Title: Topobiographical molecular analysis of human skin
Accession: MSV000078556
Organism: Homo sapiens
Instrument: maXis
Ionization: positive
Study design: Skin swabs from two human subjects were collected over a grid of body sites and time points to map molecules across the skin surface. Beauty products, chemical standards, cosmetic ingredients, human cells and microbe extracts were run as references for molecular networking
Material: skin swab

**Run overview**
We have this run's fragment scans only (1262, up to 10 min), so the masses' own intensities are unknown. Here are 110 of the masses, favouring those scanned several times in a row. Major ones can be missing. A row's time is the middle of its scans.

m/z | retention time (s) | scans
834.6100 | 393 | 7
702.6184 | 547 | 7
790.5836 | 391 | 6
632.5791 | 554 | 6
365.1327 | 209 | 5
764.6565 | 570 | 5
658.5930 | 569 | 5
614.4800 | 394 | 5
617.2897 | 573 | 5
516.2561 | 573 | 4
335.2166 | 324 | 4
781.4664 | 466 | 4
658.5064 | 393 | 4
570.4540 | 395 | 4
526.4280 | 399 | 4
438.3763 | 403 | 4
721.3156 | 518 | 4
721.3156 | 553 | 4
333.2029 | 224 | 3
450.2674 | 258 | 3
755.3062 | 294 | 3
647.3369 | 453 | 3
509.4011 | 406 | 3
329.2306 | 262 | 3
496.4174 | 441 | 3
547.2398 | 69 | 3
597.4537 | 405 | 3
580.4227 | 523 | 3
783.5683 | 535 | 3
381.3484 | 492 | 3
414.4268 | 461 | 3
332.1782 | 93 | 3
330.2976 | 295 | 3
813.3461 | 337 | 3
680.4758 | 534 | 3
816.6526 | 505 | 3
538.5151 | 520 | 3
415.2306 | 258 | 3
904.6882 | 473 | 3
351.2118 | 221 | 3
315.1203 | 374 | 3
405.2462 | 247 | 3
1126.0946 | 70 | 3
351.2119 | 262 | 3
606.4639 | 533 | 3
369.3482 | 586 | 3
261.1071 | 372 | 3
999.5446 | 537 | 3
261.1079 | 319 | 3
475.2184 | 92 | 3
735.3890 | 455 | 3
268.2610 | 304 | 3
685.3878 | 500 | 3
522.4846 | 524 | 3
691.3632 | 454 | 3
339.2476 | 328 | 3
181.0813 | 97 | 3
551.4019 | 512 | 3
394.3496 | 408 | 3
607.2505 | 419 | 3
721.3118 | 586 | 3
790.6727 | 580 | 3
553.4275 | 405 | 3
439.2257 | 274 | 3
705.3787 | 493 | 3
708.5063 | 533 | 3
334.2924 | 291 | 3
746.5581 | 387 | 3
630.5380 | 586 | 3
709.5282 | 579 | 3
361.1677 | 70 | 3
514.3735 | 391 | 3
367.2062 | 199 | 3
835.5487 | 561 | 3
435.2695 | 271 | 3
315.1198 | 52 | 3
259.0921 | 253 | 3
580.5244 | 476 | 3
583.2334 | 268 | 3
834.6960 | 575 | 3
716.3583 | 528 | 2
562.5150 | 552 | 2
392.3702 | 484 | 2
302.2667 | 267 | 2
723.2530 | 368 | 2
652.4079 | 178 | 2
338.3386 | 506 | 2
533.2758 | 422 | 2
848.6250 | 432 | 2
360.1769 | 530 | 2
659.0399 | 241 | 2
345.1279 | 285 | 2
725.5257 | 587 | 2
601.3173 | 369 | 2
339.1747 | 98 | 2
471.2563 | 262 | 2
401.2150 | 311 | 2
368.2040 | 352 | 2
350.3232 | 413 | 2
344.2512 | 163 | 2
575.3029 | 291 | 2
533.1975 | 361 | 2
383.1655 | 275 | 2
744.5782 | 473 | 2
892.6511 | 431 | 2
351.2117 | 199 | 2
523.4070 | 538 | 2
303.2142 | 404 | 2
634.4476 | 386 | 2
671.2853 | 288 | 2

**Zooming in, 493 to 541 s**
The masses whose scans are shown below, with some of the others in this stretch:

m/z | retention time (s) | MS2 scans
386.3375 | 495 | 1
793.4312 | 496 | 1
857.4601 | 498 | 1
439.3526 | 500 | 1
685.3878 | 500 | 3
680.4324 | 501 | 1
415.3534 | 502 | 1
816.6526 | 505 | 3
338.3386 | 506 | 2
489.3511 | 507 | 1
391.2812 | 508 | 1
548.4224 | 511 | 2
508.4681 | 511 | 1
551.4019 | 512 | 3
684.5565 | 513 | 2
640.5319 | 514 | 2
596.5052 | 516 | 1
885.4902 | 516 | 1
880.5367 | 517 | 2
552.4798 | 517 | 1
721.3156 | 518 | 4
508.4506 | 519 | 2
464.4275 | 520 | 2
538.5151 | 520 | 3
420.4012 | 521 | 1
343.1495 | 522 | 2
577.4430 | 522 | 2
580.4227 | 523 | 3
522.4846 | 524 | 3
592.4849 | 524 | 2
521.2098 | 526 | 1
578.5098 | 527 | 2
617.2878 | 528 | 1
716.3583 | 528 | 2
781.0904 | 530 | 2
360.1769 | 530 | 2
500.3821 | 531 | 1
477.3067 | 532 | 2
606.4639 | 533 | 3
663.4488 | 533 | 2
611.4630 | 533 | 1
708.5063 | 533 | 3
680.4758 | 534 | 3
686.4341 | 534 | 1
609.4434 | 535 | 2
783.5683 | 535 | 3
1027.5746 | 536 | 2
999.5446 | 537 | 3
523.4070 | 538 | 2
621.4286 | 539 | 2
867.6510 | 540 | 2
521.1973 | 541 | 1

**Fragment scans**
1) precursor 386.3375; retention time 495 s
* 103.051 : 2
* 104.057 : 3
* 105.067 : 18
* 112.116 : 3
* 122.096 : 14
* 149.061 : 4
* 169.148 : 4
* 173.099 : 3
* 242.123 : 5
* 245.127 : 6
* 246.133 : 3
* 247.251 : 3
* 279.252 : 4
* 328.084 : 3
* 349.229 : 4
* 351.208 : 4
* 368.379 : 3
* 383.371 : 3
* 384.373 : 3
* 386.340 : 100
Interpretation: Tentative composition C26H44NO+. This scan alone may not settle the call.

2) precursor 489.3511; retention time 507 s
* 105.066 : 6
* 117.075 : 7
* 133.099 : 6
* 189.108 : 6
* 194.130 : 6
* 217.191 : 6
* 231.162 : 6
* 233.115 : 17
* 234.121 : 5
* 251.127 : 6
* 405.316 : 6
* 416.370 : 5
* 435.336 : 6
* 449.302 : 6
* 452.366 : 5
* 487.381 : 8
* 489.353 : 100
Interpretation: Tentative composition C28H50NaO5+. Another ion of the same compound would help confirm this.

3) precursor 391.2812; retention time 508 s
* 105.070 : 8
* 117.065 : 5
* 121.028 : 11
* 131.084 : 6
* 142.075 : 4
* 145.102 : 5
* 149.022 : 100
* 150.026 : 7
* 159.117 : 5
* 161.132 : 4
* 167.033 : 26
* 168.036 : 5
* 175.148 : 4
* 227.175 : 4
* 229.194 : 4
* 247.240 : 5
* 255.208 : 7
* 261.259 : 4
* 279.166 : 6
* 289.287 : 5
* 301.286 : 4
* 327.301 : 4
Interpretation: C24H39O4+; most likely C24H38O4 as [M+H]+. No structure assigned. Estimated probability 0.85.
Annotated peaks:
105.070: C8H9+
121.028: C7H5O2+
131.084: C10H11+
145.102: C11H13+
149.022: C8H5O3+
159.117: C12H15+
167.033: C8H7O4+
175.148: C13H19+
247.240: C18H31+ (loss of C6H8O4)
255.208: C19H27+ (loss of C5H12O4)
289.287: C21H37+ (loss of C3H2O4)
301.286: C22H37+ (loss of C2H2O4)
Possible structures for C24H38O4 [M+H]+ (probability):
Bis(2-ethylhexyl) terephthalate, CCCCC(CC)COC(=O)c1ccc(C(=O)OCC(CC)CCCC)cc1: 26%
dioctan-2-yl benzene-1,3-dicarboxylate, CCCCCCC(C)OC(=O)c1cccc(C(=O)OC(C)CCCCCC)c1: 12%
bis(2-ethylhexyl) benzene-1,3-dicarboxylate, CCCCC(CC)COC(=O)c1cccc(C(=O)OCC(CC)CCCC)c1: 9%
dioctyl benzene-1,3-dicarboxylate, CCCCCCCCOC(=O)c1cccc(C(=O)OCCCCCCCC)c1: 5%
other: 48%

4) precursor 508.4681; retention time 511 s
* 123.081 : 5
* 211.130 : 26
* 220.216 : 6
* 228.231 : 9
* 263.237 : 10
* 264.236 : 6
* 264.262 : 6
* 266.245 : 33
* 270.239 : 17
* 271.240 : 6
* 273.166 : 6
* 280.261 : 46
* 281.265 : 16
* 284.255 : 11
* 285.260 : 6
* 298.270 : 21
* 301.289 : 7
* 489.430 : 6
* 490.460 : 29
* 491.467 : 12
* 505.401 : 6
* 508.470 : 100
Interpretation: A weak lead: Cer 32:2;O2, C32H61NO3, [M+H]+. Estimated probability 0.58.
Annotated peaks:
123.081: C8H11O+
211.130: C12H19O3+
228.231: C14H30NO+
263.237: C18H31O+
266.245: C17H32NO+
270.239: C16H32NO2+
280.261: C18H34NO+
284.255: C17H34NO2+
298.270: C18H36NO2+
490.460: C32H60NO2+ (loss of H2O)
508.470: precursor

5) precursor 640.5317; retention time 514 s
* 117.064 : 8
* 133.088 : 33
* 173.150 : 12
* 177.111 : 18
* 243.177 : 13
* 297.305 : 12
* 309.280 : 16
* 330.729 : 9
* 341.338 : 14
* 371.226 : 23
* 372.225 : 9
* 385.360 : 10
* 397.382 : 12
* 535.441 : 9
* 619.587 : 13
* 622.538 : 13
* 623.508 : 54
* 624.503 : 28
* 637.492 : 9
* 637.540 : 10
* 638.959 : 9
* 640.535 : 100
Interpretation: Tentative composition C34H74NO9+. This scan alone may not settle the call. Estimated probability 0.73.
Annotated peaks:
309.280: C20H37O2+
341.338: C22H45O2+
371.226: C16H35O9+
623.508: C34H71O9+ (loss of NH3)
624.503: C33H70NO9+ (loss of CH4)
640.535: precursor

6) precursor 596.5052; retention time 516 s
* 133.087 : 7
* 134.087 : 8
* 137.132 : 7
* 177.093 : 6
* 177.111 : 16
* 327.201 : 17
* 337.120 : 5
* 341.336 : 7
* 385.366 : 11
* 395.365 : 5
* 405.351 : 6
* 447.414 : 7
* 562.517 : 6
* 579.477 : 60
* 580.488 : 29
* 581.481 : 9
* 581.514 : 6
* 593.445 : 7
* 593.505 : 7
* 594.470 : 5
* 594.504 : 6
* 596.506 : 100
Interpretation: C32H70NO8+; most likely C32H66O8 as [M+NH4]+. No structure assigned. This scan alone may not settle the call. Estimated probability 0.90.
Annotated peaks:
137.132: C10H17+
327.201: C14H31O8+
405.351: C23H49O5+ (loss of C9H21NO3)
447.414: C30H55O2+
579.477: C32H67O8+ (loss of NH3)
596.506: precursor
Possible structures for C32H66O8 [M+NH4]+ (probability):
CCCCCCCCCCCCCCCCCCOCCOCCOCCOCCOCCOCCOCCO: 38%
other: 62%

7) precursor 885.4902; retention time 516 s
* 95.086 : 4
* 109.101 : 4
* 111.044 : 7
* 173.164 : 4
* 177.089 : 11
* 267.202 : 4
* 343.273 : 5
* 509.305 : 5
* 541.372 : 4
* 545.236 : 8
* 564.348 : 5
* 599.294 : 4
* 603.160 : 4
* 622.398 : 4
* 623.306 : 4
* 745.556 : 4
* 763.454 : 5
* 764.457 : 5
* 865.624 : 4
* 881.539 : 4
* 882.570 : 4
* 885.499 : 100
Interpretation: C47H74NaO14+; most likely C47H74O14 as [M+Na]+. No structure assigned. Another ion of the same compound would help confirm this. Estimated probability 0.74.
Annotated peaks:
95.086: C7H11+
109.101: C8H13+
111.044: C6H7O2+
599.294: C28H48NaO12+
603.160: C27H32NaO14+
885.499: precursor

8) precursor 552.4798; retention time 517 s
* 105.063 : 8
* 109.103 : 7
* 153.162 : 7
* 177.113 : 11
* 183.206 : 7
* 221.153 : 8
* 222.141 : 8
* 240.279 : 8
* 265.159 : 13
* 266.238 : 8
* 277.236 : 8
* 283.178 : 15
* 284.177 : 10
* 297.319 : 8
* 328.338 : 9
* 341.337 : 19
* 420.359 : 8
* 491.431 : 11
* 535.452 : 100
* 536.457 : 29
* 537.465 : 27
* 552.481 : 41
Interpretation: C30H66NO7+; most likely C30H62O7 as [M+NH4]+. No structure assigned. Estimated probability 0.90. Class: Organooxygen compounds. This scan alone may not settle the call.
Annotated peaks:
153.162: C11H21+
221.153: C14H21O2+
277.236: C15H33O4+
491.431: C28H59O6+ (loss of C2H7NO)
535.452: C30H63O7+ (loss of NH3)
552.481: precursor
Possible structures for C30H62O7 [M+NH4]+ (probability):
CCCCCCCCCCCCCCCCCCOCCOCCOCCOCCOCCOCCO: 39%
other: 61%

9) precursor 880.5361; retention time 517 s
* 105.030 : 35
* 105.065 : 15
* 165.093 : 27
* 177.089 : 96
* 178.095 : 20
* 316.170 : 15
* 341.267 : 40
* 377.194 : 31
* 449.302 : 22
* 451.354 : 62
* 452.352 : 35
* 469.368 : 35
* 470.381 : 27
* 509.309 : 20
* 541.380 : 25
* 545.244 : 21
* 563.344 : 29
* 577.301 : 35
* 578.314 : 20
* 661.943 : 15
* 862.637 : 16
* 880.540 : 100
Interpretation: Comes out with scan 7, and the two masses fit one molecule, C47H74O14, as [M+Na]+ there and [M+NH4]+ here. That would make the ion C47H78NO14+.
Annotated peaks:
177.089: C11H13O2+
341.267: C20H37O4+
377.194: C21H29O6+
449.302: C30H41O3+
451.354: C31H47O2+
469.368: C31H49O3+
509.309: C28H45O8+
563.344: C28H51O11+
577.301: C31H45O10+
578.314: C27H48NO12+
880.540: precursor

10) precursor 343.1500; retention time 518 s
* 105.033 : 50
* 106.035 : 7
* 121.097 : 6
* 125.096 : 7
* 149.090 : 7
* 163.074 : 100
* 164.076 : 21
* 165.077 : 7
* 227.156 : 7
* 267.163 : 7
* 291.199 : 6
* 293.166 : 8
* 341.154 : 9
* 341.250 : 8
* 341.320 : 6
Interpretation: Tentatively Di(propylene glycol) dibenzoate, CC(COCC(C)OC(=O)c1ccccc1)OC(=O)c1ccccc1 (C20H22O5, [M+H]+). This scan alone may not settle the call. Estimated probability 0.50.
Annotated peaks:
105.033: C7H5O+
125.096: C8H13O+
163.074: C10H11O2+ (loss of C10H12O3)
Possible structures for C20H22O5 [M+H]+ (probability):
Di(propylene glycol) dibenzoate, CC(COCC(C)OC(=O)c1ccccc1)OC(=O)c1ccccc1: 50%
3-(3-benzoyloxypropoxy)propyl benzoate, O=C(OCCCOCCCOC(=O)c1ccccc1)c1ccccc1: 10%
2-(2-benzoyloxypropoxy)propyl benzoate, CC(COC(=O)c1ccccc1)OCC(C)OC(=O)c1ccccc1: 8%
other: 32%

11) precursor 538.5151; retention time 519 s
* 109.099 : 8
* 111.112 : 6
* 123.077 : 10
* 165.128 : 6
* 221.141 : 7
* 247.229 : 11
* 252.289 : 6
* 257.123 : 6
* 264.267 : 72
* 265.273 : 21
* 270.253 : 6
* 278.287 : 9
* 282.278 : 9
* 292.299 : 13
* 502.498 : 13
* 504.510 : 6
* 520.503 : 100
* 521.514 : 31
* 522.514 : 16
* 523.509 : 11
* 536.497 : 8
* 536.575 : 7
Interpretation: Likely the lipid Cer 34:1;O2 (C34H67NO3, [M+H]+). Estimated probability 0.75.
Annotated peaks:
109.099: C8H13+
264.267: C18H34N+
282.278: C18H36NO+
292.299: C20H38N+
502.498: C34H64NO+ (loss of 2 H2O)
520.503: C34H66NO2+ (loss of H2O)

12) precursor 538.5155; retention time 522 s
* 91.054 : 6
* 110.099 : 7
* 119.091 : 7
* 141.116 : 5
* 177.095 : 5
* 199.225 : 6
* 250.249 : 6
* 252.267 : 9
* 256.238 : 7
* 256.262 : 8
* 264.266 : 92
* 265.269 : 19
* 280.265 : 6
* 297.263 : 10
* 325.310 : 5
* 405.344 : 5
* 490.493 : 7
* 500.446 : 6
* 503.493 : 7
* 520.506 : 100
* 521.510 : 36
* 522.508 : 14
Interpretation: Likely the lipid Cer 34:1;O2 (C34H67NO3, [M+H]+). Estimated probability 0.75.
Annotated peaks:
91.054: C7H7+
250.249: C17H32N+
252.267: C17H34N+
256.262: C16H34NO+
264.266: C18H34N+
325.310: C21H41O2+
490.493: C33H64NO+ (loss of CH4O2)
520.506: C34H66NO2+ (loss of H2O)

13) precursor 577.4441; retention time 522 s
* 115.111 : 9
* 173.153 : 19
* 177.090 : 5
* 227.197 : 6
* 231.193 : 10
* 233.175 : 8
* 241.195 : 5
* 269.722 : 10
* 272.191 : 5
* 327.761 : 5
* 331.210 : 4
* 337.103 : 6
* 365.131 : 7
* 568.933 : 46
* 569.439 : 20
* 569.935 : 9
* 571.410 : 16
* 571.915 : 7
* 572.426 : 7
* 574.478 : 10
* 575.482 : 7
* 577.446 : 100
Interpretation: Tentative composition C35H61O6+. Another ion of the same compound would help confirm this.

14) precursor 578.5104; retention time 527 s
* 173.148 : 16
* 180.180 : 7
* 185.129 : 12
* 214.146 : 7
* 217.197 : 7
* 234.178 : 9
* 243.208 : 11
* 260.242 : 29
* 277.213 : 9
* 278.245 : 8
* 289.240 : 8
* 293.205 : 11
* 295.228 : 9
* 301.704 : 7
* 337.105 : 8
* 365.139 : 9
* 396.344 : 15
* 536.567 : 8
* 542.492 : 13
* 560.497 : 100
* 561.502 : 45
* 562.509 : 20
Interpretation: A weak lead: Cer 36:3;O3, C36H67NO4, [M+H]+. Estimated probability 0.55.
Annotated peaks:
185.129: C14H17+
243.208: C18H27+
277.213: C18H29O2+
278.245: C18H32NO+
396.344: C24H46NO3+ (loss of C12H22O)
542.492: C36H64NO2+ (loss of 2 H2O)
560.497: C36H66NO3+ (loss of H2O)

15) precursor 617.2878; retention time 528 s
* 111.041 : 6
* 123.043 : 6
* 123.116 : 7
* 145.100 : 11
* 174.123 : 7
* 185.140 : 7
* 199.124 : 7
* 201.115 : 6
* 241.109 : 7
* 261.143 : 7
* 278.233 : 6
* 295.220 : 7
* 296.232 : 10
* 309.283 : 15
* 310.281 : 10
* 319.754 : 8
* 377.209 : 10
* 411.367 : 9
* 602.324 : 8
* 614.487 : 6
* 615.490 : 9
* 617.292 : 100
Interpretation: Tentative composition C31H46NaO11+. Another ion of the same compound would help confirm this.

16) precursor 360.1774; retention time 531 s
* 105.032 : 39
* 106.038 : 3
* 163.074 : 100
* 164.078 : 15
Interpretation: [M+NH4]+ of C20H22O5; probably Di(propylene glycol) dibenzoate, CC(COCC(C)OC(=O)c1ccccc1)OC(=O)c1ccccc1 or a near isomer. Estimated probability 0.83.
Annotated peaks:
105.032: C7H5O+
163.074: C10H11O2+ (loss of C10H15NO3)
Possible structures for C20H22O5 [M+NH4]+ (probability):
Di(propylene glycol) dibenzoate, CC(COCC(C)OC(=O)c1ccccc1)OC(=O)c1ccccc1: 34%
2-(2-benzoyloxypropoxy)propyl benzoate, CC(COC(=O)c1ccccc1)OCC(C)OC(=O)c1ccccc1: 14%
2-(1-benzoyloxypropan-2-yloxy)propyl benzoate, CC(COC(=O)c1ccccc1)OC(C)COC(=O)c1ccccc1: 6%
3-(3-benzoyloxypropoxy)propyl benzoate, O=C(OCCCOCCCOC(=O)c1ccccc1)c1ccccc1: 4%
other: 42%

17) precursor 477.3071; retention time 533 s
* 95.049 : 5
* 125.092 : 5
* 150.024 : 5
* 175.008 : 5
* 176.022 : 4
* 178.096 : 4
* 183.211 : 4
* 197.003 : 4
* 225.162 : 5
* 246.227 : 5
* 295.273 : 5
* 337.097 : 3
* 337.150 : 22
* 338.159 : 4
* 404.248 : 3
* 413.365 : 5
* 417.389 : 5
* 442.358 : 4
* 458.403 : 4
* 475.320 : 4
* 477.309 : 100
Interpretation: Tentative composition C26H47NaO4P+. This scan alone may not settle the call.

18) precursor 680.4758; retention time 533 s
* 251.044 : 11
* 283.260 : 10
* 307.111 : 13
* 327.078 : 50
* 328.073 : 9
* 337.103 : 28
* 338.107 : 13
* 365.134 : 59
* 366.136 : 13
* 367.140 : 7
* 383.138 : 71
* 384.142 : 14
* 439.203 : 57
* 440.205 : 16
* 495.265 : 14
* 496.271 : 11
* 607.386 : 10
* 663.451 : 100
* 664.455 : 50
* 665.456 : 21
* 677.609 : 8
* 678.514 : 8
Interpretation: Tentatively Tris(2,4-di-tert-butylphenyl)phosphate, CC(C)(C)c1ccc(OP(=O)(Oc2ccc(C(C)(C)C)cc2C(C)(C)C)Oc2ccc(C(C)(C)C)cc2C(C)(C)C)c(C(C)(C)C)c1 (C42H63O4P, [M+NH4]+). This scan alone may not settle the call. Estimated probability 0.53.
Annotated peaks:
251.044: C12H12O4P+
383.138: C22H24O4P+
439.203: C26H32O4P+
495.265: C30H40O4P+ (loss of C12H27N)
607.386: C38H56O4P+ (loss of C4H11N)
663.451: C42H64O4P+ (loss of NH3)
Possible structures for C42H63O4P [M+NH4]+ (probability):
Tris(2,4-di-tert-butylphenyl)phosphate, CC(C)(C)c1ccc(OP(=O)(Oc2ccc(C(C)(C)C)cc2C(C)(C)C)Oc2ccc(C(C)(C)C)cc2C(C)(C)C)c(C(C)(C)C)c1: 53%
other: 47%

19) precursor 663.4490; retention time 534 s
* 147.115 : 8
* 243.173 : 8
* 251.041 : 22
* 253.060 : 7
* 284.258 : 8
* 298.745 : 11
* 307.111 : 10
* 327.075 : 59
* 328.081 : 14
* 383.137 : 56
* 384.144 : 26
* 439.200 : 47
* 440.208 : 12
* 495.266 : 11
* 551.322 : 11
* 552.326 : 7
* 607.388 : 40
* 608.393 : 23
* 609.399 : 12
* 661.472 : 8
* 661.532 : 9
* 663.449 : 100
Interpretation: Comes out with scan 18, and together they fit one molecule, C42H63O4P, as [M+NH4]+ there and [M+H]+ here. That would make the ion C42H64O4P+.
Annotated peaks:
147.115: C11H15+
243.173: C17H23O+
383.137: C22H24O4P+
439.200: C26H32O4P+
495.266: C30H40O4P+ (loss of C12H24)
551.322: C34H48O4P+ (loss of C8H16)
607.388: C38H56O4P+ (loss of C4H8)
609.399: C38H58O4P+ (loss of C4H6)
663.449: precursor
Possible structures for C42H63O4P [M+H]+ (probability):
Tris(2,4-di-tert-butylphenyl)phosphate, CC(C)(C)c1ccc(OP(=O)(Oc2ccc(C(C)(C)C)cc2C(C)(C)C)Oc2ccc(C(C)(C)C)cc2C(C)(C)C)c(C(C)(C)C)c1: 10%
other: 90%

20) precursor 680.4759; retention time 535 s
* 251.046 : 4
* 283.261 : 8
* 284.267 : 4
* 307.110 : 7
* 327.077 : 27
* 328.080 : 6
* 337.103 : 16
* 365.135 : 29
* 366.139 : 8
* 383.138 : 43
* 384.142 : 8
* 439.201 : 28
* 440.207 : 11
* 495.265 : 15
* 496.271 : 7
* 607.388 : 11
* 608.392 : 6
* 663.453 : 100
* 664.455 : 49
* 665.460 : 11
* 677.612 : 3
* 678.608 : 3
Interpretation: Tentatively Tris(2,4-di-tert-butylphenyl)phosphate, CC(C)(C)c1ccc(OP(=O)(Oc2ccc(C(C)(C)C)cc2C(C)(C)C)Oc2ccc(C(C)(C)C)cc2C(C)(C)C)c(C(C)(C)C)c1 or a related isomer (C42H63O4P, [M+NH4]+). This scan alone may not settle the call. Estimated probability 0.53.
Annotated peaks:
383.138: C22H24O4P+
439.201: C26H32O4P+
495.265: C30H40O4P+ (loss of C12H27N)
607.388: C38H56O4P+ (loss of C4H11N)
663.453: C42H64O4P+ (loss of NH3)
Possible structures for C42H63O4P [M+NH4]+ (probability):
Tris(2,4-di-tert-butylphenyl)phosphate, CC(C)(C)c1ccc(OP(=O)(Oc2ccc(C(C)(C)C)cc2C(C)(C)C)Oc2ccc(C(C)(C)C)cc2C(C)(C)C)c(C(C)(C)C)c1: 43%
other: 57%

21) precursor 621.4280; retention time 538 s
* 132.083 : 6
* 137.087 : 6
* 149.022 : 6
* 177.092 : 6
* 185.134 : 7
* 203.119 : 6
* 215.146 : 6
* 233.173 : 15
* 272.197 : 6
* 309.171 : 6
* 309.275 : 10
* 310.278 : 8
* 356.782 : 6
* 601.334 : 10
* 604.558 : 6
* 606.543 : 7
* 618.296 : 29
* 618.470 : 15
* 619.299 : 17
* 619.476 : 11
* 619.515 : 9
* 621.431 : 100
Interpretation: The ion is C34H62NaO8+. Another ion of the same compound would help confirm this.

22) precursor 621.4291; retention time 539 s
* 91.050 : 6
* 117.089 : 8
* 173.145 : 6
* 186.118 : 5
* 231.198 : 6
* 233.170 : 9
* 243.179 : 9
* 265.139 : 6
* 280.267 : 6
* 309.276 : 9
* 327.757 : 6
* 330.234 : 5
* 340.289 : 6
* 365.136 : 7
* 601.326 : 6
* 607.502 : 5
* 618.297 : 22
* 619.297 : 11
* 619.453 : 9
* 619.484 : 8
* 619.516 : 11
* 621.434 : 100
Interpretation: Tentative composition C34H62NaO8+. Another ion of the same compound would help confirm this.

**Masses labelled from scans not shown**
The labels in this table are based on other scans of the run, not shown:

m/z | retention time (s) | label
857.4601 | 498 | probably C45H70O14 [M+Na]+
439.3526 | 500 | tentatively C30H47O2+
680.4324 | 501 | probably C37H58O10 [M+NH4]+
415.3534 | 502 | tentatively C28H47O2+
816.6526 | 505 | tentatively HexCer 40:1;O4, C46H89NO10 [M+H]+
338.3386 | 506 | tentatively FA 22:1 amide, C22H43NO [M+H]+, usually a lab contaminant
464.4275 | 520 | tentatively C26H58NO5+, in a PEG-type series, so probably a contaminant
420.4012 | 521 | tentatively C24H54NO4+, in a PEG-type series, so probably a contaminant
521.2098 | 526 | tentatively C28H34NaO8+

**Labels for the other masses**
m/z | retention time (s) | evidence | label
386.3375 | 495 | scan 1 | tentatively C26H44NO+
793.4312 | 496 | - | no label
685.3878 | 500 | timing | probably [M+Na]+ of the molecule that gives 680.4324 (C37H58O10)
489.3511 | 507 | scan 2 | tentatively C28H50NaO5+
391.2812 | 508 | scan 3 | probably C24H38O4 [M+H]+
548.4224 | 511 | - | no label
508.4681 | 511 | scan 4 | tentatively Cer 32:2;O2, C32H61NO3 [M+H]+
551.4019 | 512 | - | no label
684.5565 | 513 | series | probably an ethoxylated polymer, in a series with steps of C2H4O
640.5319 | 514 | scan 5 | tentatively C34H74NO9+, in a PEG-type series, so probably a contaminant
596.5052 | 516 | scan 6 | probably C32H66O8 [M+NH4]+, in a PEG-type series, so probably a contaminant
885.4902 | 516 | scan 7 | probably C47H74O14 [M+Na]+
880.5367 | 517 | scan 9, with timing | probably [M+NH4]+ of the molecule that gives 885.4902 (C47H74O14)
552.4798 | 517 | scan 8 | probably C30H62O7 [M+NH4]+, in a PEG-type series, so probably a contaminant
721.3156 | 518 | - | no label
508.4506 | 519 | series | probably an ethoxylated polymer, in a series with steps of C2H4O
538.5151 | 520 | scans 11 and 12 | likely Cer 34:1;O2, C34H67NO3 [M+H]+
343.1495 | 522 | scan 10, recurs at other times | tentatively Di(propylene glycol) dibenzoate, C20H22O5 [M+H]+, usually a lab contaminant (perhaps background, or a peak's tail)
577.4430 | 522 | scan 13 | tentatively C35H61O6+
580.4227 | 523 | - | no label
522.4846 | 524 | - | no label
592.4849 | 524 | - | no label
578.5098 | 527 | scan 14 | tentatively Cer 36:3;O3, C36H67NO4 [M+H]+
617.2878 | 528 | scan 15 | tentatively C31H46NaO11+
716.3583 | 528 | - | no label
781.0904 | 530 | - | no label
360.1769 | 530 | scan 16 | likely Di(propylene glycol) dibenzoate or an isomer, C20H22O5 [M+NH4]+, usually a lab contaminant
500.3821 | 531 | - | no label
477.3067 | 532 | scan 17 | tentatively C26H47NaO4P+
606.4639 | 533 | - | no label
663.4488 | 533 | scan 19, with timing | probably [M+H]+ of the molecule that gives 680.4758 (tentatively Tris(2,4-di-tert-butylphenyl)phosphate), usually a lab contaminant
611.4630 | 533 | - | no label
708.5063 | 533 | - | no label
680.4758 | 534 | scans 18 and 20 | tentatively Tris(2,4-di-tert-butylphenyl)phosphate, C42H63O4P [M+NH4]+, usually a lab contaminant
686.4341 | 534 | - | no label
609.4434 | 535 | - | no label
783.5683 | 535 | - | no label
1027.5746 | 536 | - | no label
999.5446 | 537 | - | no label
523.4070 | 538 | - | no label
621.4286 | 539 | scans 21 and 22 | probably C34H62NaO8+
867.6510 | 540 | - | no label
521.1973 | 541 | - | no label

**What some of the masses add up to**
- At 501 s, 2 masses probably come from one molecule, C37H58O10: 680.4324 [M+NH4]+ and 685.3878 [M+Na]+.
- At 516 s, 2 masses probably come from one molecule, C47H74O14: 885.4902 [M+Na]+ and 880.5367 [M+NH4]+.
- At 534 s, 2 masses probably come from one molecule, tentatively Tris(2,4-di-tert-butylphenyl)phosphate (C42H63O4P), usually a lab contaminant: 680.4758 [M+NH4]+ and 663.4488 [M+H]+.